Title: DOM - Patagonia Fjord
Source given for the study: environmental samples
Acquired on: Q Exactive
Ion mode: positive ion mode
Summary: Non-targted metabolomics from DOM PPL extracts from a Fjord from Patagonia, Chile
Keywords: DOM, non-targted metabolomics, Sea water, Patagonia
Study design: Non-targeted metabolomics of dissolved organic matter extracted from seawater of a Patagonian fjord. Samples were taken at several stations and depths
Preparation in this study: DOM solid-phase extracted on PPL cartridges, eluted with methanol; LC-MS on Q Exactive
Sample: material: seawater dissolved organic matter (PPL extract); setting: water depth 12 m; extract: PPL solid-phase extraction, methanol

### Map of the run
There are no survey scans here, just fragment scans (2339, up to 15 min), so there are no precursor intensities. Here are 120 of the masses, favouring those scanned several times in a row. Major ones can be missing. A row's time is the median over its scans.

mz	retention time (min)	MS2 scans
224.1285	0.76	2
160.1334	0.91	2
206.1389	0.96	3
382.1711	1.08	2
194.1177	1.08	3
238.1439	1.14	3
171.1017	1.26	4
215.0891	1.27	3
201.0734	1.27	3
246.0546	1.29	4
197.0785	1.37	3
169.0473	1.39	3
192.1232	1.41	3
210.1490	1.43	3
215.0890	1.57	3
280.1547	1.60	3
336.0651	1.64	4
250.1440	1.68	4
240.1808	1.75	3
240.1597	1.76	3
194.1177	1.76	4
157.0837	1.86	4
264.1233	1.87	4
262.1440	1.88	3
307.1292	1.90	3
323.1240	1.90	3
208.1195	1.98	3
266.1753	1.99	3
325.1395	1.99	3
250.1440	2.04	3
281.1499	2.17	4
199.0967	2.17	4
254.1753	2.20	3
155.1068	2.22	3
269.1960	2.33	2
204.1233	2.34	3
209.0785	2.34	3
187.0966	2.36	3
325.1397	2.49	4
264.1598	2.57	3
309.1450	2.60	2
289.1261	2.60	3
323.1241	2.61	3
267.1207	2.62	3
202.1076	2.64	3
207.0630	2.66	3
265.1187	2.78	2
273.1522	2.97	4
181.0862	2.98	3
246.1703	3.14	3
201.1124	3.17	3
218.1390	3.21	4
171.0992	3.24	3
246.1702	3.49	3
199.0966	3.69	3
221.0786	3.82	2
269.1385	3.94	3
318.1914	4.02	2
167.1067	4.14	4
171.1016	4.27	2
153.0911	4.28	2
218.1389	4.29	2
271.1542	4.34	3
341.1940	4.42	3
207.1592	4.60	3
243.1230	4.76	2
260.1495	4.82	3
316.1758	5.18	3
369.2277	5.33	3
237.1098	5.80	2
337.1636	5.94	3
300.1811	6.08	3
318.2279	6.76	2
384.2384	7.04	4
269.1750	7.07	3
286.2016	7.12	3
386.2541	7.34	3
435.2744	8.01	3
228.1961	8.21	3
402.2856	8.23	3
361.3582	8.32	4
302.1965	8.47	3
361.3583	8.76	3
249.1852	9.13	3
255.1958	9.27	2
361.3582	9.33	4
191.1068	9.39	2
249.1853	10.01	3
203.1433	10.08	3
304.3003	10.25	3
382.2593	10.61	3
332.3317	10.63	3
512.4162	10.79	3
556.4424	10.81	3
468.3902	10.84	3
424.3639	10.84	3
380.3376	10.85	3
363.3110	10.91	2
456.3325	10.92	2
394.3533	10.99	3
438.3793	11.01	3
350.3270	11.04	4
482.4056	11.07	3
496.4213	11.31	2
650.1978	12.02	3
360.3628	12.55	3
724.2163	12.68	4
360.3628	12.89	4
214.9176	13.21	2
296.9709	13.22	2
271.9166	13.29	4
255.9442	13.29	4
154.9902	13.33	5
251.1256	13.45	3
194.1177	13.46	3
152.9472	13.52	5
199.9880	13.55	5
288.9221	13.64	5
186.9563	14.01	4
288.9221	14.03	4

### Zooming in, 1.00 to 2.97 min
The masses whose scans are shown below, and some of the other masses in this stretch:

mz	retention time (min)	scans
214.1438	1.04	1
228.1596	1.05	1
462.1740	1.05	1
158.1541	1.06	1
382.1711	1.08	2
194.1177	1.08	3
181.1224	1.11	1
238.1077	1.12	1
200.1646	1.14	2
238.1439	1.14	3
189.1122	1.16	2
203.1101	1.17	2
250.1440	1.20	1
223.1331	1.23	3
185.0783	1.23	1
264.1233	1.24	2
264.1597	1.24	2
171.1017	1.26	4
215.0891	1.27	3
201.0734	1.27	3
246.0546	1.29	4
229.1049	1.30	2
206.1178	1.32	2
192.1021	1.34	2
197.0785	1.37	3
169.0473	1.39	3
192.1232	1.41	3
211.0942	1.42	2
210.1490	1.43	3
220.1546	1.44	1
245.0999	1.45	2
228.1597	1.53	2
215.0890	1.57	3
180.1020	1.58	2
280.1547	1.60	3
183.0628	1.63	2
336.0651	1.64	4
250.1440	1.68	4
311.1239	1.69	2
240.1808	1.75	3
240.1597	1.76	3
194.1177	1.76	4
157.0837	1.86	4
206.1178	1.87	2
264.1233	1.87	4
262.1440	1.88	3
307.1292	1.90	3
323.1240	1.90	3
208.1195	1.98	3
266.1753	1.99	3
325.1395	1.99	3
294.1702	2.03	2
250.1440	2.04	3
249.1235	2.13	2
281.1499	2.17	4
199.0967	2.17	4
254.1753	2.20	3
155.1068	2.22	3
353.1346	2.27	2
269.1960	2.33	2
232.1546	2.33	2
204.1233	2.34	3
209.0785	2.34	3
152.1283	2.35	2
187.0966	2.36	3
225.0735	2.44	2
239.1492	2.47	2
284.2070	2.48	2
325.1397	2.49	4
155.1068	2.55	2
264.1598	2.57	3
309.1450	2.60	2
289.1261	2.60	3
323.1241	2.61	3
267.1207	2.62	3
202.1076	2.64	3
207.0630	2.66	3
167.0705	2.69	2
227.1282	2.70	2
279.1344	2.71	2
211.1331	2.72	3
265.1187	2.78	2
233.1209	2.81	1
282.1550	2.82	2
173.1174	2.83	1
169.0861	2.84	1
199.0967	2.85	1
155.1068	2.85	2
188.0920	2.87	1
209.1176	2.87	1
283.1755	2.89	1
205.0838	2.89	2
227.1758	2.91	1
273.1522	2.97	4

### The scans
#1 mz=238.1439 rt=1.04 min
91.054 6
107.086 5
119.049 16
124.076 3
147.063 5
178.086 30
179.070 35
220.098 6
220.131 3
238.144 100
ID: Composition C13H20NO3+; not identified further.
Peak assignments: 91.054: C7H7+ | 107.086: C8H11+ | 119.049: C8H7O+ | 124.076: C7H10NO+ | 178.086: C10H12NO2+ (loss of C3H8O) | 179.070: C10H11O3+ (loss of C3H9N) | 238.144: precursor

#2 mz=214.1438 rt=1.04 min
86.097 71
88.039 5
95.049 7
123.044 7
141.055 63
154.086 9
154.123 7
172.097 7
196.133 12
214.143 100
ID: Composition C11H20NO3+; not identified further.
Peak assignments: 86.097: C5H12N+ | 88.039: C3H6NO2+ | 95.049: C6H7O+ | 141.055: C7H9O3+ (loss of C4H11N) | 154.086: C8H12NO2+ (loss of C3H8O) | 154.123: C9H16NO+ (loss of C2H4O2) | 172.097: C8H14NO3+ (loss of C3H6) | 196.133: C11H18NO2+ (loss of H2O) | 214.143: precursor

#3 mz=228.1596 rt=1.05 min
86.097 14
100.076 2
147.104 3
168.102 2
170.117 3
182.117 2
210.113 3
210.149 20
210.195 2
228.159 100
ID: Likely formula C12H21NO3 ([M+H]+, ion C12H22NO3+).
Peak assignments: 86.097: C5H12N+ | 100.076: C5H10NO+ | 147.104: C10H13N+• | 168.102: C9H14NO2+ (loss of C3H8O) | 170.117: C9H16NO2+ (loss of C3H6O) | 182.117: C10H16NO2+ (loss of C2H6O) | 210.149: C12H20NO2+ (loss of H2O) | 228.159: precursor

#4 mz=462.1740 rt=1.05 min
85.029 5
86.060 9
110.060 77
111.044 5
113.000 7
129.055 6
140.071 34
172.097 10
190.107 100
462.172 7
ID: Low-mass fragments fit 172.097 C8H14NO3+, 140.071 C7H10NO2+, 129.055 C6H9O3+, 110.060 C6H8NO+, 86.060 C4H8NO+. Candidate ion formulas, none certain: C21H29NNaO9+ 0.31.

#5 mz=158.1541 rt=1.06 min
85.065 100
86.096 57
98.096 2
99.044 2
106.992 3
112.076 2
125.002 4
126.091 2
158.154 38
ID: Likely formula C9H19NO ([M+H]+, ion C9H20NO+).
Ranked candidates for C9H19NO [M+H]+: 5-(diethylamino)pentan-2-one, CCN(CC)CCCC(C)=O (0.24) | not listed (0.76)
Peak assignments: 85.065: C5H9O+ (loss of C4H11N) | 86.096: C5H12N+ (loss of C4H8O) | 158.154: precursor

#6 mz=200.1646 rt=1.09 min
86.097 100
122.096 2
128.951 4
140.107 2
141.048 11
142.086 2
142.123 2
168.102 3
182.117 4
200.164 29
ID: Likely formula C11H21NO2 ([M+H]+, ion C11H22NO2+).
Peak assignments: 86.097: C5H12N+ | 200.164: precursor

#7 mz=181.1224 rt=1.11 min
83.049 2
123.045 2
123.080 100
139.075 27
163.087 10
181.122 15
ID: Composition C11H17O2+; not identified further.
Peak assignments: 139.075: C8H11O2+ (loss of C3H6) | 181.122: precursor

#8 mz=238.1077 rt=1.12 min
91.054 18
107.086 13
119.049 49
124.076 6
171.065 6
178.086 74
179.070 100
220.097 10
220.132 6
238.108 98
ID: Likely formula C12H15NO4 ([M+H]+, ion C12H16NO4+).
Peak assignments: 91.054: C7H7+ | 107.086: C8H11+ | 119.049: C8H7O+ | 124.076: C7H10NO+ | 171.065: C8H11O4+ (loss of C4H5N) | 178.086: C10H12NO2+ (loss of C2H4O2) | 179.070: C10H11O3+ (loss of C2H5NO) | 220.097: C12H14NO3+ (loss of H2O) | 238.108: precursor

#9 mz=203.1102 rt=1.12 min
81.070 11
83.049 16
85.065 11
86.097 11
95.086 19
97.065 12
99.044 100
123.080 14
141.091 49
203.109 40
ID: Low-mass fragments fit 141.091 C8H13O2+, 99.044 C5H7O2+, 97.065 C6H9O+, 95.086 C7H11+, 85.065 C5H9O+, 83.049 C5H7O+, 81.070 C6H9+.

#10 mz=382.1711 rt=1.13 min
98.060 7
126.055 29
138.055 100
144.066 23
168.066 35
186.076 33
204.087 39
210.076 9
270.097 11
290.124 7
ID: Likely formula C15H27NO10 ([M+H]+, ion C15H28NO10+).
Peak assignments: 98.060: C5H8NO+ | 126.055: C6H8NO2+ | 138.055: C7H8NO2+ | 144.066: C6H10NO3+ | 168.066: C8H10NO3+ | 186.076: C8H12NO4+ | 204.087: C8H14NO5+ | 210.076: C10H12NO4+ | 270.097: C12H16NO6+ | 290.124: C12H20NO7+ (loss of C3H8O3)

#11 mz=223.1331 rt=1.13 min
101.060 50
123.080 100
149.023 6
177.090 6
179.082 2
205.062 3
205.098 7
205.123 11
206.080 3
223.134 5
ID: Composition C13H19O3+; not identified further.
Peak assignments: 101.060: C5H9O2+ | 205.123: C13H17O2+ (loss of H2O) | 223.134: precursor

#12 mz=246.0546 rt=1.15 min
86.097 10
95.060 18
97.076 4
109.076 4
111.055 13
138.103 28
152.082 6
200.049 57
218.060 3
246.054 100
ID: Best ion formula, uncertain: C8H12N3O4S+.
Peak assignments: 86.097: C5H12N+ | 95.060: C5H7N2+ | 97.076: C5H9N2+ | 109.076: C6H9N2+ | 111.055: C5H7N2O+ | 138.103: C7H12N3+ | 152.082: C7H10N3O+ (loss of CH2O3S) | 200.049: C7H10N3O2S+ (loss of CH2O2) | 218.060: C7H12N3O3S+ (loss of CO) | 246.054: precursor

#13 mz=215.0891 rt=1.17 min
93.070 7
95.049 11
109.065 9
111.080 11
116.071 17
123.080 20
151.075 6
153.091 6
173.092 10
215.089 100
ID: Low-mass fragments fit 173.092 C7H13N2O3+.

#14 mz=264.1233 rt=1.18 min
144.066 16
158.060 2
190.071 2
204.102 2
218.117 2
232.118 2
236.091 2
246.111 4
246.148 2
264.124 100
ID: Composition C14H18NO4+; not identified further.
Peak assignments: 144.066: C6H10NO3+ | 158.060: C10H8NO+ | 204.102: C12H14NO2+ (loss of C2H4O2) | 218.117: C13H16NO2+ (loss of CH2O2) | 236.091: C12H14NO4+ (loss of C2H4) | 264.124: precursor

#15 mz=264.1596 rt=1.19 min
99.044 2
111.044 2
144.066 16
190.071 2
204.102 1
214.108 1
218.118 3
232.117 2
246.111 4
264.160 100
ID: Best ion formula, uncertain: C15H22NO3+.
Peak assignments: 99.044: C5H7O2+ | 111.044: C6H7O2+ | 144.066: C6H10NO3+ | 204.102: C12H14NO2+ (loss of C3H8O) | 218.118: C13H16NO2+ (loss of C2H6O) | 264.160: precursor

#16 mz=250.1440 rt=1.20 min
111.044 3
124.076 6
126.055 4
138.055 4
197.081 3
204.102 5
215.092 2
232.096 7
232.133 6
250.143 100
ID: Composition C14H20NO3+; not identified further.
Peak assignments: 111.044: C6H7O2+ | 124.076: C7H10NO+ | 126.055: C6H8NO2+ | 138.055: C7H8NO2+ | 204.102: C12H14NO2+ (loss of C2H6O) | 232.133: C14H18NO2+ (loss of H2O) | 250.143: precursor

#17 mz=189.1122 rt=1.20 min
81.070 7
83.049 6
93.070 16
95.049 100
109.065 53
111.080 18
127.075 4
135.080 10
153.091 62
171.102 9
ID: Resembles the [M+H]+ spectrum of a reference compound (CC=CC(CC(=O)O)CC(=O)O, m/z 173.0808); the precursor differs by +CH4. Ion C9H17O4+, neutral C9H16O4. The formula is firmer than the structure.
Peak assignments: 81.070: C6H9+ | 93.070: C7H9+ | 95.049: C6H7O+ | 109.065: C7H9O+ | 111.080: C7H11O+ (loss of C2H6O3) | 127.075: C7H11O2+ (loss of C2H6O2) | 153.091: C9H13O2+ (loss of 2 H2O) | 171.102: C9H15O3+ (loss of H2O)

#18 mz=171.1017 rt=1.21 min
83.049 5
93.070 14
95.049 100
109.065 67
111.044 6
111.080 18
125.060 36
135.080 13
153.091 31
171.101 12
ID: Composition C9H15O3+; not identified further.
Ranked candidates for C9H14O3 [M+H]+: nonane-2,5,8-trione, CC(=O)CCC(=O)CCC(C)=O (0.11) | not listed (0.89)
Peak assignments: 83.049: C5H7O+ (loss of C4H8O2) | 93.070: C7H9+ (loss of C2H6O3) | 95.049: C6H7O+ (loss of C3H8O2) | 109.065: C7H9O+ (loss of C2H6O2) | 111.044: C6H7O2+ (loss of C3H8O) | 111.080: C7H11O+ (loss of C2H4O2) | 125.060: C7H9O2+ (loss of C2H6O) | 153.091: C9H13O2+ (loss of H2O) | 171.101: precursor

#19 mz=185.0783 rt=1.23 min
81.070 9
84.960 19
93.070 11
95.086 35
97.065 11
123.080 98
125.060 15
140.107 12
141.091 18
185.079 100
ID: Not annotated.

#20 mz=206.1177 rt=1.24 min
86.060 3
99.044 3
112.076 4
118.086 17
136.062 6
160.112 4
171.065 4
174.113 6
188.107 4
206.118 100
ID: Composition C12H16NO2+; not identified further.
Peak assignments: 86.060: C4H8NO+ | 99.044: C5H7O2+ | 112.076: C6H10NO+ (loss of C6H6O) | 118.086: C5H12NO2+ (loss of C7H4) | 160.112: C11H14N+ (loss of CH2O2) | 188.107: C12H14NO+ (loss of H2O) | 206.118: precursor

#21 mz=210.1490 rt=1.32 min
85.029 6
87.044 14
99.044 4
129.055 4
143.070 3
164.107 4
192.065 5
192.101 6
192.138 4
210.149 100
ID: Composition C12H20NO2+; not identified further.
Peak assignments: 85.029: C4H5O2+ | 87.044: C4H7O2+ | 99.044: C5H7O2+ | 164.107: C10H14NO+ (loss of C2H6O) | 192.138: C12H18NO+ (loss of H2O) | 210.149: precursor

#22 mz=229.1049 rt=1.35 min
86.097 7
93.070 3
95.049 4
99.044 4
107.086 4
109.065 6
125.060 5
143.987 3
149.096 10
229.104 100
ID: Low-mass fragments fit 93.070 C7H9+, 86.097 C5H12N+. Possible markers: 86.097 (leucine or isoleucine immonium).

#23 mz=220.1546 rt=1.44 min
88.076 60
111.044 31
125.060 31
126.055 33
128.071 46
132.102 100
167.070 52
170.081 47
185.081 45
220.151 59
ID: Likely formula C10H21NO4 ([M+H]+, ion C10H22NO4+).
Peak assignments: 88.076: C4H10NO+ | 111.044: C6H7O2+ | 125.060: C7H9O2+ | 132.102: C6H14NO2+ (loss of C4H8O2)

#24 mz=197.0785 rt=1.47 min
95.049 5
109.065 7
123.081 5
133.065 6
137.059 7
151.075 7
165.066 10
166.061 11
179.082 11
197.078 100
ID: Composition C8H14NaO4+; not identified further. Another ion of the same compound would help confirm this.

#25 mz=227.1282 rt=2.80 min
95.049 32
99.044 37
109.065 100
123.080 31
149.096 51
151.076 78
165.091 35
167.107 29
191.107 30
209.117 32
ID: Likely formula C12H18O4 ([M+H]+, ion C12H19O4+).
Peak assignments: 95.049: C6H7O+ | 99.044: C5H7O2+ | 109.065: C7H9O+ | 151.076: C9H11O2+ (loss of C3H8O2) | 165.091: C10H13O2+ (loss of C2H6O2) | 167.107: C10H15O2+ (loss of C2H4O2) | 191.107: C12H15O2+ (loss of 2 H2O) | 209.117: C12H17O3+ (loss of H2O)

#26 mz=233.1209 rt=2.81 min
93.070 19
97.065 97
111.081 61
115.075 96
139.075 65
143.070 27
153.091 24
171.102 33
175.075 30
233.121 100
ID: The ion is best explained as C11H21O3S+.
Peak assignments: 93.070: C7H9+ | 97.065: C6H9O+ | 111.081: C7H11O+ | 115.075: C6H11O2+ | 139.075: C8H11O2+ | 143.070: C7H11O3+ (loss of C4H10S) | 153.091: C9H13O2+ | 171.102: C9H15O3+ (loss of C2H6S) | 233.121: precursor

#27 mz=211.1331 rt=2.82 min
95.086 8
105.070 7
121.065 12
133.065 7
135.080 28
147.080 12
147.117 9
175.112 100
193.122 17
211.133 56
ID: Likely formula C12H18O3 ([M+H]+, ion C12H19O3+).
Peak assignments: 95.086: C7H11+ | 105.070: C8H9+ | 121.065: C8H9O+ (loss of C4H10O2) | 133.065: C9H9O+ | 147.080: C10H11O+ | 147.117: C11H15+ (loss of CH2O2 + H2O) | 175.112: C12H15O+ (loss of 2 H2O) | 193.122: C12H17O2+ (loss of H2O) | 211.133: precursor

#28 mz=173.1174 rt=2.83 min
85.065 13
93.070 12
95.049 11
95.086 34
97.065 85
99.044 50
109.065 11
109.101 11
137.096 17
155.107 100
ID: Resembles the [M+H]+ spectrum of gamma-Decalactone (CCCCCCC1CCC(=O)O1, m/z 171.1380); the precursor differs by +O -CH2. So [M+H]+ of C9H16O3. The formula is firmer than the structure.
Peak assignments: 85.065: C5H9O+ (loss of C4H8O2) | 93.070: C7H9+ | 95.049: C6H7O+ | 95.086: C7H11+ (loss of C2H6O3) | 97.065: C6H9O+ (loss of C3H8O2) | 99.044: C5H7O2+ (loss of C4H10O) | 109.065: C7H9O+ | 109.101: C8H13+ (loss of CH2O2 + H2O) | 137.096: C9H13O+ (loss of 2 H2O) | 155.107: C9H15O2+ (loss of H2O)

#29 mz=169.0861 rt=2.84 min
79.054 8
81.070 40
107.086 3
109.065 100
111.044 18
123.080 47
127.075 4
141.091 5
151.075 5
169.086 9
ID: Likely formula C9H12O3 ([M+H]+, ion C9H13O3+).
Ranked candidates for C9H12O3 [M+H]+: 3-methyl-2-(3-oxobutyl)-2H-furan-5-one, CC(=O)CCC1OC(=O)C=C1C (0.14) | 3,5-dimethyl-5-(2-oxopropyl)furan-2-one, CC(=O)CC1(C)C=C(C)C(=O)O1 (0.14) | CC(=O)CCC1=C(C)COC1=O (in silico) (0.05) | not listed (0.67)
Peak assignments: 79.054: C6H7+ (loss of C3H6O3) | 81.070: C6H9+ (loss of C3H4O3) | 109.065: C7H9O+ (loss of C2H4O2) | 111.044: C6H7O2+ (loss of C3H6O) | 141.091: C8H13O2+ (loss of CO) | 151.075: C9H11O2+ (loss of H2O) | 169.086: precursor

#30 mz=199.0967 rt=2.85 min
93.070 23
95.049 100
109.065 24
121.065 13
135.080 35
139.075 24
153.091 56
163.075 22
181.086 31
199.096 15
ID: Likely formula C10H14O4 ([M+H]+, ion C10H15O4+).
Peak assignments: 93.070: C7H9+ | 95.049: C6H7O+ | 109.065: C7H9O+ (loss of C3H6O3) | 121.065: C8H9O+ (loss of C2H6O3) | 139.075: C8H11O2+ (loss of C2H4O2) | 153.091: C9H13O2+ (loss of CH2O2) | 163.075: C10H11O2+ (loss of 2 H2O) | 181.086: C10H13O3+ (loss of H2O) | 199.096: precursor

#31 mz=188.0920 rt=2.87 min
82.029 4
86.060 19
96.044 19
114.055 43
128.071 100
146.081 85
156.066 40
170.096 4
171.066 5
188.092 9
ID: Likely formula C8H13NO4 ([M+H]+, ion C8H14NO4+).
Ranked candidates for C8H13NO4 [M+H]+: methyl (2S,4R)-1-acetyl-4-hydroxypyrrolidine-2-carboxylate, COC(=O)C1CC(O)CN1C(C)=O (0.09) | methyl (Z)-2-acetamido-4-methoxybut-2-enoate, COCC=C(NC(C)=O)C(=O)OC (0.06) | not listed (0.85)
Peak assignments: 82.029: C4H4NO+ | 86.060: C4H8NO+ | 96.044: C5H6NO+ (loss of C3H8O3) | 114.055: C5H8NO2+ (loss of C3H6O2) | 128.071: C6H10NO2+ (loss of C2H4O2) | 146.081: C6H12NO3+ (loss of C2H2O) | 156.066: C7H10NO3+ (loss of CH4O) | 171.066: C8H11O4+ (loss of NH3) | 188.092: precursor

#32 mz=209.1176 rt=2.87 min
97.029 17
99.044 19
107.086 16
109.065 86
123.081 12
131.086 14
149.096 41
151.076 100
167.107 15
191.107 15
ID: Composition C12H17O3+; not identified further.
Peak assignments: 97.029: C5H5O2+ | 99.044: C5H7O2+ | 107.086: C8H11+ | 109.065: C7H9O+ | 131.086: C10H11+ (loss of C2H6O3) | 151.076: C9H11O2+ (loss of C3H6O) | 167.107: C10H15O2+ (loss of C2H2O) | 191.107: C12H15O2+ (loss of H2O)

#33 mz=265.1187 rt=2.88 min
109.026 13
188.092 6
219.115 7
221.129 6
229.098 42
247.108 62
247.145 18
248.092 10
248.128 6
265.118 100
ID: Composition C13H17N2O4+; not identified further.
Peak assignments: 188.092: C8H14NO4+ (loss of C5H3N) | 221.129: C12H17N2O2+ (loss of CO2) | 229.098: C13H13N2O2+ (loss of 2 H2O) | 247.108: C13H15N2O3+ (loss of H2O) | 248.092: C13H14NO4+ (loss of NH3) | 265.118: precursor

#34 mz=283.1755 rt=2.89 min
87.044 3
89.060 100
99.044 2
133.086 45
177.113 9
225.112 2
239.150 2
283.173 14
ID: Neutral formula C12H26O7 ([M+H]+); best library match Hexaethylene glycol, SMILES OCCOCCOCCOCCOCCOCCO.
Peak assignments: 87.044: C4H7O2+ | 89.060: C4H9O2+ (piece *CCOCCO) | 177.113: C8H17O4+ (piece *CCOCCOCCOCCO) | 239.150: C10H23O6+ (loss of C2H4O) | 283.173: precursor

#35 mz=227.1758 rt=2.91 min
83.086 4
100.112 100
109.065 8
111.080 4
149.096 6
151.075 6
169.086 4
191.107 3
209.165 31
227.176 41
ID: Composition C12H23N2O2+; not identified further.
Peak assignments: 83.086: C6H11+ | 100.112: C6H14N+ | 109.065: C7H9O+ | 209.165: C12H21N2O+ (loss of H2O) | 227.176: precursor

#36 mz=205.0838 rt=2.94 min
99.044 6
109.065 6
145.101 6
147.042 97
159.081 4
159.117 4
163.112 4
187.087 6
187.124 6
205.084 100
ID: Best ion formula, uncertain: C10H14NaO3+.
Ranked candidates for C10H14O3 [M+Na]+: 2,2,6-trimethyl-7,7a-dihydro-3aH-1,3-benzodioxol-4-one, CC1=CC(=O)C2OC(C)(C)OC2C1 (0.09) | 2,2-dimethyl-4,4a,8,8a-tetrahydro-1,3-benzodioxin-5-one, CC1(C)OCC2C(=O)C=CCC2O1 (0.07) | 5-[(4S)-2,2-dimethyl-1,3-dioxolan-4-yl]penta-2,4-dienal, CC1(C)OCC(C=CC=CC=O)O1 (0.06) | 2,2,3a-trimethyl-4,7a-dihydro-1,3-benzodioxol-5-one, CC1(C)OC2C=CC(=O)CC2(C)O1 (0.04) | 2,2,7a-trimethyl-3a,4-dihydro-1,3-benzodioxol-5-one, CC1(C)OC2CC(=O)C=CC2(C)O1 (0.03) | not listed (0.71)
Peak assignments: 99.044: C5H7O2+ | 109.065: C7H9O+ (loss of C3H5NaO2) | 147.042: C7H8NaO2+ (loss of C3H6O) | 205.084: precursor

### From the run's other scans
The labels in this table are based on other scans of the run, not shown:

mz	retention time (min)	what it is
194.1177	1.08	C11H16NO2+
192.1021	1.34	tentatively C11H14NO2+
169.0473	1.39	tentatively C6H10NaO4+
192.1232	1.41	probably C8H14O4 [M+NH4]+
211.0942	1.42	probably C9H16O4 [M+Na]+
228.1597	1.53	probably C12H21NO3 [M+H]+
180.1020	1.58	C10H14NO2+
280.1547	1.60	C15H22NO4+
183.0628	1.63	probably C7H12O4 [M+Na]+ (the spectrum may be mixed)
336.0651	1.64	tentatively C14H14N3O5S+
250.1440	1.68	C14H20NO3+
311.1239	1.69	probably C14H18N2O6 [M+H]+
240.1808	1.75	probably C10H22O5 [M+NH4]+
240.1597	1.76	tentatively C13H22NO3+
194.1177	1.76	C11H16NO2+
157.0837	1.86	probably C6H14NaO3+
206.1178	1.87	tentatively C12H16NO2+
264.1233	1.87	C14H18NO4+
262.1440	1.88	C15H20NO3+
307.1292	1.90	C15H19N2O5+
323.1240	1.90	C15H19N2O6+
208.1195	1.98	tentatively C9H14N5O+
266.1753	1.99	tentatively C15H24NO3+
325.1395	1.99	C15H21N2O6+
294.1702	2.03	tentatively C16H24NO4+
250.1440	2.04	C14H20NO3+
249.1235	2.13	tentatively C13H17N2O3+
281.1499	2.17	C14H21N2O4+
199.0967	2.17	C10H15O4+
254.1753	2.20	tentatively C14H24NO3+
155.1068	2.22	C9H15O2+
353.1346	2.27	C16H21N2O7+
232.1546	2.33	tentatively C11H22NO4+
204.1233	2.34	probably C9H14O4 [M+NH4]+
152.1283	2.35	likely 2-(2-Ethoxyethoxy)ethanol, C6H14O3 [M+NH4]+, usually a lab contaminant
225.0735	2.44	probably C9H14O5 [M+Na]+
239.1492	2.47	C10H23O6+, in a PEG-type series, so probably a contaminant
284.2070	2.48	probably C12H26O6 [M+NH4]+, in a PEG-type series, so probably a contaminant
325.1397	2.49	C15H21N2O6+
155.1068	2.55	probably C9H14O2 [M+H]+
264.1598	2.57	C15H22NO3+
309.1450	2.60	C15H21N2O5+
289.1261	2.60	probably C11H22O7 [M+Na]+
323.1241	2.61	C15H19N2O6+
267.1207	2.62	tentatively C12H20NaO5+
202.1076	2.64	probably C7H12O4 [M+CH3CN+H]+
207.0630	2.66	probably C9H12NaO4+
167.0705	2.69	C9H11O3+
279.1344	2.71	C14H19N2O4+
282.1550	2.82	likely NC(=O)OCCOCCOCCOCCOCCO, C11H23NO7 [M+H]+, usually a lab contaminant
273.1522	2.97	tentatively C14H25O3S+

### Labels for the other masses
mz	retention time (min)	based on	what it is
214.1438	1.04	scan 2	C11H20NO3+
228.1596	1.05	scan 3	probably C12H21NO3 [M+H]+
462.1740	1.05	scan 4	no label
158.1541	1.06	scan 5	probably C9H19NO [M+H]+
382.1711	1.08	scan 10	probably C15H27NO10 [M+H]+
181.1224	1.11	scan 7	C11H17O2+
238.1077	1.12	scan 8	probably C12H15NO4 [M+H]+
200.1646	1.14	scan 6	probably C11H21NO2 [M+H]+
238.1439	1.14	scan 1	C13H20NO3+
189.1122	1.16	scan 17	probably C9H16O4 [M+H]+
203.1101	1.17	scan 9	no label
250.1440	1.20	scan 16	C14H20NO3+
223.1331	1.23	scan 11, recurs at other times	C13H19O3+ (perhaps background, or a peak's tail)
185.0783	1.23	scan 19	no label
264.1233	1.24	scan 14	C14H18NO4+
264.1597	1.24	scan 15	tentatively C15H22NO3+
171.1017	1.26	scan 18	C9H15O3+
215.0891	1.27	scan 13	no label
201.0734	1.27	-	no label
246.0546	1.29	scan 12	tentatively C8H12N3O4S+
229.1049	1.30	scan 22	no label
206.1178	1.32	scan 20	C12H16NO2+
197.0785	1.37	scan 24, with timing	probably [M+Na]+ of the molecule that gives 192.1232 (C8H14O4)
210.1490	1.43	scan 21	C12H20NO2+
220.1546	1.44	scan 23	probably C10H21NO4 [M+H]+
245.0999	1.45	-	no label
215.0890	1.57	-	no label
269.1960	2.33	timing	probably [2M+H]+ of the molecule that gives 152.1283 (likely 2-(2-Ethoxyethoxy)ethanol), usually a lab contaminant
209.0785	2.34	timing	probably [M+Na]+ of the molecule that gives 204.1233 (C9H14O4)
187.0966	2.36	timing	probably [M+H]+ of the molecule that gives 204.1233 (C9H14O4)
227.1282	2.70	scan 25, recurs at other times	probably C12H18O4 [M+H]+ (perhaps background, or a peak's tail)
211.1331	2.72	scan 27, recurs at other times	probably C12H18O3 [M+H]+ (perhaps background, or a peak's tail)
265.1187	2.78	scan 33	C13H17N2O4+
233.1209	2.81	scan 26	C11H21O3S+
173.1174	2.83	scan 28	probably C9H16O3 [M+H]+
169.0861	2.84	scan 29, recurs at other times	probably C9H12O3 [M+H]+ (perhaps background, or a peak's tail)
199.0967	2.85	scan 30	probably C10H14O4 [M+H]+
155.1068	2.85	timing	probably [M+H-H2O]+ of the molecule that gives 173.1174 (C9H16O3)
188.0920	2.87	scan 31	probably C8H13NO4 [M+H]+
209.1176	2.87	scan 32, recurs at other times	C12H17O3+ (perhaps background, or a peak's tail)
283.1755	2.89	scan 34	putatively Hexaethylene glycol, C12H26O7 [M+H]+, usually a lab contaminant
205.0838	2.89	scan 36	tentatively C10H14NaO3+
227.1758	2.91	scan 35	C12H23N2O2+

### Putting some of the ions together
- At 1.41 min, 2 masses probably come from one molecule, C8H14O4: 192.1232 [M+NH4]+ and 197.0785 [M+Na]+.
- At 2.34 min, 3 masses probably come from one molecule, C9H14O4: 204.1233 [M+NH4]+, 187.0966 [M+H]+ and 209.0785 [M+Na]+.
- At 2.35 min, 2 masses probably come from one molecule, likely 2-(2-Ethoxyethoxy)ethanol (C6H14O3), usually a lab contaminant: 152.1283 [M+NH4]+ and 269.1960 [2M+H]+.
- At 2.83 min, 2 masses probably come from one molecule, C9H16O3: 173.1174 [M+H]+ and 155.1068 [M+H-H2O]+.